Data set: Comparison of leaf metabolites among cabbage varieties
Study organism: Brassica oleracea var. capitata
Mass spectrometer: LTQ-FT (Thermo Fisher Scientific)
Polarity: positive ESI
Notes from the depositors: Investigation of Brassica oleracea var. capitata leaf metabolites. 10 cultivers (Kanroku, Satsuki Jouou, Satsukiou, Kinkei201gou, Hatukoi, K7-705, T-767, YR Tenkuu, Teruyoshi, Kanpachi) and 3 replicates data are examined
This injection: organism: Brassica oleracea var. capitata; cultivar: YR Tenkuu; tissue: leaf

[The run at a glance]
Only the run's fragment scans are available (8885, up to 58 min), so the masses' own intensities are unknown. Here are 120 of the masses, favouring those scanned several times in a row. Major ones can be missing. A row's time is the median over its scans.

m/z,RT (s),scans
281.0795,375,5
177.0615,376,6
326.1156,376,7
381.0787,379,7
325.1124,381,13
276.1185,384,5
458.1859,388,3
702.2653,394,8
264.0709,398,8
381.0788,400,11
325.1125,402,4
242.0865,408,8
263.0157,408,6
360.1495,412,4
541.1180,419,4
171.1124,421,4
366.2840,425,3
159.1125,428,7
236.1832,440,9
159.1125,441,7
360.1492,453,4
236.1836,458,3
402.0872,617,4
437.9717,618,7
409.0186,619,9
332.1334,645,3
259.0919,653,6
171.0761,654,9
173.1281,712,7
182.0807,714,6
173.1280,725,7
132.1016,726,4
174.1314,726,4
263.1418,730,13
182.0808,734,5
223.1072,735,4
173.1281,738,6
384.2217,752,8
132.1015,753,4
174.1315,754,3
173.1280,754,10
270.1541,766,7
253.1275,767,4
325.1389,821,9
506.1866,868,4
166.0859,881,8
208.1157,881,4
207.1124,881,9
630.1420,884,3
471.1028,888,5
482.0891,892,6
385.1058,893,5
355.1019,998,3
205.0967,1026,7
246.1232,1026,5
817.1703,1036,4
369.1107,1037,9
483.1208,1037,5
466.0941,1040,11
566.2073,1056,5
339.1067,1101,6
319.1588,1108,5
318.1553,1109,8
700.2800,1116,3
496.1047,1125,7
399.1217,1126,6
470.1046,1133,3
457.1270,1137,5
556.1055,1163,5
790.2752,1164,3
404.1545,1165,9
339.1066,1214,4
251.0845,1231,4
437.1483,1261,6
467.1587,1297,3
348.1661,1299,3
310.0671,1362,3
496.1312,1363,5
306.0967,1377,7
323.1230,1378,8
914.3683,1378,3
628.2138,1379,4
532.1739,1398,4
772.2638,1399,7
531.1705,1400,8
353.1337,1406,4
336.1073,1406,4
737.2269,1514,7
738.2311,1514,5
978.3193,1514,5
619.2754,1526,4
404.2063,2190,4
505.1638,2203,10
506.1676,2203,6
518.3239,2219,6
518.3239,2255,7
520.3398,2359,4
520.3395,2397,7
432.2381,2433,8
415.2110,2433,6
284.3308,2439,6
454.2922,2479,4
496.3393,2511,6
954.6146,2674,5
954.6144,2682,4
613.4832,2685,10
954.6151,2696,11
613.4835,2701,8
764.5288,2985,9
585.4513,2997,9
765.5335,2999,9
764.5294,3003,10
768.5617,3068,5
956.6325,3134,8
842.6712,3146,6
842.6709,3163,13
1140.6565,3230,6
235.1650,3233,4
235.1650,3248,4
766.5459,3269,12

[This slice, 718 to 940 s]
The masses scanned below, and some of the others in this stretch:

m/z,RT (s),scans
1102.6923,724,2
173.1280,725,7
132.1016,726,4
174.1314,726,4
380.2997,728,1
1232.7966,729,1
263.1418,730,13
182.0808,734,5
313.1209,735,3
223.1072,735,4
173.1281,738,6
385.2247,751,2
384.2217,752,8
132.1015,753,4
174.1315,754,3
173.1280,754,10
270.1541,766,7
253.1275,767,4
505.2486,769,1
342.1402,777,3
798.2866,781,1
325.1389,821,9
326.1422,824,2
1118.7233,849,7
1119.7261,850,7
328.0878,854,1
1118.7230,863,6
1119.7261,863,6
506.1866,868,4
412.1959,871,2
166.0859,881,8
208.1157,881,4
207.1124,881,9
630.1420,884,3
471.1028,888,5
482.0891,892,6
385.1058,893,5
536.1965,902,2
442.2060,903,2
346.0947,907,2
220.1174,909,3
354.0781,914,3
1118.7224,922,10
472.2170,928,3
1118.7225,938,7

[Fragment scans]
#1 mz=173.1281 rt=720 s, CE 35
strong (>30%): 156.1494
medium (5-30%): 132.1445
Ion formula C8H17N2O2+; adduct and structure open. A better scan would help confirm this. Much of the strong signal is not assigned to this ion.

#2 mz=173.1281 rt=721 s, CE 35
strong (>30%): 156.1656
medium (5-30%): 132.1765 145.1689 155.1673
Ion formula C8H17N2O2+; adduct and structure open. A better scan would help confirm this. Much of the strong signal is not assigned to this ion.

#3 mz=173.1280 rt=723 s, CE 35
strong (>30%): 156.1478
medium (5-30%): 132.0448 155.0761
Tentative composition C8H17N2O2+. Another ion of the same compound would help confirm this. Much of the strong signal is not assigned to this ion.

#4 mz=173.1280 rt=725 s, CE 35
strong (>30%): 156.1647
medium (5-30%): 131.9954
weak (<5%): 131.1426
Tentative composition C8H17N2O2+. Another ion of the same compound would help confirm this. Much of the strong signal is not assigned to this ion.

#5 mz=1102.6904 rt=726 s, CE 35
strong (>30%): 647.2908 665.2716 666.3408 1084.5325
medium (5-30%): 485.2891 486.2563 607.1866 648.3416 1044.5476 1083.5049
Tentatively Aureobasidin A, CCC(C)C1NC(=O)C2CCCN2C(=O)C(Cc2ccccc2)N(C)C(=O)C(Cc2ccccc2)NC(=O)C(C(C)C)N(C)C(=O)C(C(C)CC)OC(=O)C(C(C)(C)O)N(C)C(=O)C(CC(C)C)NC(=O)C(C(C)C)N(C)C1=O or a related isomer (C60H92N8O11, [M+H]+). What was isolated is the M+1 isotope of that ion.

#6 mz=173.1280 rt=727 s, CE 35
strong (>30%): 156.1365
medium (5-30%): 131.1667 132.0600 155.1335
Tentative composition C8H17N2O2+. Another ion of the same compound would help confirm this. Much of the strong signal is not assigned to this ion.

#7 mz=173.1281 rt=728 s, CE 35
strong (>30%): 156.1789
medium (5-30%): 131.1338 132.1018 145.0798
Tentative composition C8H17N2O2+. Another ion of the same compound would help confirm this. Much of the strong signal is not assigned to this ion.

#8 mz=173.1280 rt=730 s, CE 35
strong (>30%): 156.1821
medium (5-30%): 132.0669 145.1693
Tentative composition C8H17N2O2+. Another ion of the same compound would help confirm this. Much of the strong signal is not assigned to this ion.

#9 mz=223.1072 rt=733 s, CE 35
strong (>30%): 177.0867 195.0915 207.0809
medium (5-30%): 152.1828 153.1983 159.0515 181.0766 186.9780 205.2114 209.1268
Tentative composition C11H15N2O3+. Another ion of the same compound would help confirm this. Much of the strong signal is not assigned to this ion.

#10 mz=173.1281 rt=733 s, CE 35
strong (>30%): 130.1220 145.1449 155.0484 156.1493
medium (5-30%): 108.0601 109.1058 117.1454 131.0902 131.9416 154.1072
Tentative composition C8H17N2O2+. A better scan would help confirm this. Much of the strong signal is not assigned to this ion.

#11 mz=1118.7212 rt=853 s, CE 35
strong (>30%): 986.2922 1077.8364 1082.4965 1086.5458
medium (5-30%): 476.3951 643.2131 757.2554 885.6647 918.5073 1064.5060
Tentative composition C60H96N9O11+. A better scan would help confirm this. Much of the strong signal is not assigned to this ion.

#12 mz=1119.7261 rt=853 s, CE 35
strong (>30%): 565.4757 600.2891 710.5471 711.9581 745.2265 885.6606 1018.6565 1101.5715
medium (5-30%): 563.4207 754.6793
Tentative composition C60H96N9O11+. What was isolated is the M+1 isotope of that ion.

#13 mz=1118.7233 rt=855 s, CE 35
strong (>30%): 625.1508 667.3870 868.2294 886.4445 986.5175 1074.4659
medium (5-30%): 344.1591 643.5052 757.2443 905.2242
Tentative composition C60H96N9O11+. A better scan would help confirm this. Much of the strong signal is not assigned to this ion.

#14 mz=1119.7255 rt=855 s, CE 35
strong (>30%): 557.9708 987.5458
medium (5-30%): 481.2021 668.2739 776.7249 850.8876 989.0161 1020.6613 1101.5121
Tentative composition C60H96N9O11+. What was isolated is the M+1 isotope of that ion.

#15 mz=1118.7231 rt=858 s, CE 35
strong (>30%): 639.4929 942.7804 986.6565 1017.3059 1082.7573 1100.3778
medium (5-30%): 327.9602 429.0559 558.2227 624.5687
Tentative composition C60H96N9O11+. A better scan would help confirm this. Much of the strong signal is not assigned to this ion.

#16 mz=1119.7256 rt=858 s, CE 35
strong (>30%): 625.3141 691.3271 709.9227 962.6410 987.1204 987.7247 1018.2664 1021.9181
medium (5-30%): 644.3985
Tentative composition C60H96N9O11+. What was isolated is the M+1 isotope of that ion.

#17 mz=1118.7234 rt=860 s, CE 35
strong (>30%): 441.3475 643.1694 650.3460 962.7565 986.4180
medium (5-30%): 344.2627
Tentative composition C60H96N9O11+. A better scan would help confirm this.

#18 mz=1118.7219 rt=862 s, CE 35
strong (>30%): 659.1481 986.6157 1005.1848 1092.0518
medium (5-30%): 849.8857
Tentative composition C60H96N9O11+. A better scan would help confirm this. Much of the strong signal is not assigned to this ion.

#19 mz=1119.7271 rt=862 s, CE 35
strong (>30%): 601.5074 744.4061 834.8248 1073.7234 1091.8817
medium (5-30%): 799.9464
Tentative composition C60H96N9O11+. What was isolated is the M+1 isotope of that ion.

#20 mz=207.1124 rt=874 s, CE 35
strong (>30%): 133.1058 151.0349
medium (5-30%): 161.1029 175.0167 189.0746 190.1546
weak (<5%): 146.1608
Tentative composition C11H15N2O2+. Another ion of the same compound would help confirm this. Much of the strong signal is not assigned to this ion.

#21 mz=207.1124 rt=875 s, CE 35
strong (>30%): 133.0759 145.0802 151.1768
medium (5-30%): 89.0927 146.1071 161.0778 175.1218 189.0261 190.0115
Tentative composition C11H15N2O2+. Another ion of the same compound would help confirm this. Much of the strong signal is not assigned to this ion.

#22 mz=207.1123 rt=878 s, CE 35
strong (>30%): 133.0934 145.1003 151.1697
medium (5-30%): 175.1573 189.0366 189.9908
Tentative composition C11H15N2O2+. Another ion of the same compound would help confirm this. Much of the strong signal is not assigned to this ion.

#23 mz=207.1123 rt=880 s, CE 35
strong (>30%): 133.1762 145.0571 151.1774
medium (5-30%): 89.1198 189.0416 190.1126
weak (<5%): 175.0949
Tentative composition C11H15N2O2+. Another ion of the same compound would help confirm this. Much of the strong signal is not assigned to this ion.

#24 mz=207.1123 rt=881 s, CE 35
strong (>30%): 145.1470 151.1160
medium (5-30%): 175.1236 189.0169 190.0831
Tentative composition C11H15N2O2+. Another ion of the same compound would help confirm this. Much of the strong signal is not assigned to this ion.

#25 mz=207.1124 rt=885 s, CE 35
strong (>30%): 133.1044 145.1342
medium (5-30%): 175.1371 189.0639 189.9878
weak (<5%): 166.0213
Tentative composition C11H15N2O2+. Another ion of the same compound would help confirm this. Much of the strong signal is not assigned to this ion.

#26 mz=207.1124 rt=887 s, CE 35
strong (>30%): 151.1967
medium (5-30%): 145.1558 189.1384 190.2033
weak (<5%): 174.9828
Tentative composition C11H15N2O2+. Another ion of the same compound would help confirm this. Much of the strong signal is not assigned to this ion.

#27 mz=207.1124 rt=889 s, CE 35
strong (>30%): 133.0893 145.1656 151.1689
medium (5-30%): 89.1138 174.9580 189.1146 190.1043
Tentative composition C11H15N2O2+. Another ion of the same compound would help confirm this. Much of the strong signal is not assigned to this ion.

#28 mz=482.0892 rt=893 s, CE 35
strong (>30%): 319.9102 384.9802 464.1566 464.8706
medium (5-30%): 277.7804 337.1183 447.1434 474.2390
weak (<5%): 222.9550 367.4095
Reads as inorganic or metal-containing ion.

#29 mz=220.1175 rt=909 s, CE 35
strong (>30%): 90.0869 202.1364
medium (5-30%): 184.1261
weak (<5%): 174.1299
Ion formula C9H18NO5+; adduct and structure open. A better scan would help confirm this. Much of the strong signal is not assigned to this ion.

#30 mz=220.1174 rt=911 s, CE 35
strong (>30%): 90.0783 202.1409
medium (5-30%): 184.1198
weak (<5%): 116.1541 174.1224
Ion formula C9H18NO5+; adduct and structure open. A better scan would help confirm this. Much of the strong signal is not assigned to this ion.

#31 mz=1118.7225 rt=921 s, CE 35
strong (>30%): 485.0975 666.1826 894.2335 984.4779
Tentative composition C60H96N9O11+. Another ion of the same compound would help confirm this. Much of the strong signal is not assigned to this ion.

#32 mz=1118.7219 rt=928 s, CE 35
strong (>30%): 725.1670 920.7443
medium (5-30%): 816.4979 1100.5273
Tentative composition C60H96N9O11+. Another ion of the same compound would help confirm this.

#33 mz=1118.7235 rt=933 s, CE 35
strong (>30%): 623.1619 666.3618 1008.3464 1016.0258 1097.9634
Tentative composition C60H96N9O11+. Another ion of the same compound would help confirm this. Much of the strong signal is not assigned to this ion.

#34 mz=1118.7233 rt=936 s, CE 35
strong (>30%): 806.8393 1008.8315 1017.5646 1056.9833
Tentative composition C60H96N9O11+. Another ion of the same compound would help confirm this. Much of the strong signal is not assigned to this ion.

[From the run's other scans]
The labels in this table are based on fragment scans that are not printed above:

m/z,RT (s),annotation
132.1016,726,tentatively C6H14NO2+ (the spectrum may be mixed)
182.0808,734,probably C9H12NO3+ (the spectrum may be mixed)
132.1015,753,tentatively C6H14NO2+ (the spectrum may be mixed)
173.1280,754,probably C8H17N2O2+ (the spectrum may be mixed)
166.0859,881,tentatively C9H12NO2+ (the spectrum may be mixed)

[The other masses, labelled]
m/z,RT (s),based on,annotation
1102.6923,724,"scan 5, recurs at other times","perhaps an isotope peak of C60H93N8O11+ (perhaps background, or a peak's tail)"
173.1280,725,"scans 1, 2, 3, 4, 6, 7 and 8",probably C8H17N2O2+ (the spectrum may be mixed)
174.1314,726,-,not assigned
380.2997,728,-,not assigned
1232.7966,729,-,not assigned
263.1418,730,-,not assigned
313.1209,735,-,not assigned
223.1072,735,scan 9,tentatively C11H15N2O3+ (the spectrum may be mixed)
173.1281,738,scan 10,tentatively C8H17N2O2+ (the spectrum may be mixed)
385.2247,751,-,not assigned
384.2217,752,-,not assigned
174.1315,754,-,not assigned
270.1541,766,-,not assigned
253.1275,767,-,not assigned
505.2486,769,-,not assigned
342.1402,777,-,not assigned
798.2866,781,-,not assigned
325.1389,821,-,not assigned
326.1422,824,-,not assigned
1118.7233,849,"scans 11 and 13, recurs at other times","tentatively C60H96N9O11+ (the spectrum may be mixed) (perhaps background, or a peak's tail)"
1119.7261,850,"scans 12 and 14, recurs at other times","perhaps an isotope peak of C60H96N9O11+ (perhaps background, or a peak's tail)"
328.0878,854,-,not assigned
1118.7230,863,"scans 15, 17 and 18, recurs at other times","tentatively C60H96N9O11+ (the spectrum may be mixed) (perhaps background, or a peak's tail)"
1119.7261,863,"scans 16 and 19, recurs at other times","perhaps an isotope peak of C60H96N9O11+ (perhaps background, or a peak's tail)"
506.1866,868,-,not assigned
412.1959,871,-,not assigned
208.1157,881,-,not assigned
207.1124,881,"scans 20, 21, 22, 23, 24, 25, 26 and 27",tentatively C11H15N2O2+ (the spectrum may be mixed)
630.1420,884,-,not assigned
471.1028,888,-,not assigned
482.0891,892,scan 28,probably an inorganic or metal-containing ion
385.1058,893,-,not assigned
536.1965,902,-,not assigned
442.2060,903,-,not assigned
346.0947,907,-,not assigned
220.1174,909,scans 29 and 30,probably C9H18NO5+ (the spectrum may be mixed)
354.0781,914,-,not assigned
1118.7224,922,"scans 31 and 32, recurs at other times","tentatively C60H96N9O11+ (the spectrum may be mixed) (perhaps background, or a peak's tail)"
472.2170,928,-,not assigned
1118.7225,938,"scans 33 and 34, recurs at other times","tentatively C60H96N9O11+ (the spectrum may be mixed) (perhaps background, or a peak's tail)"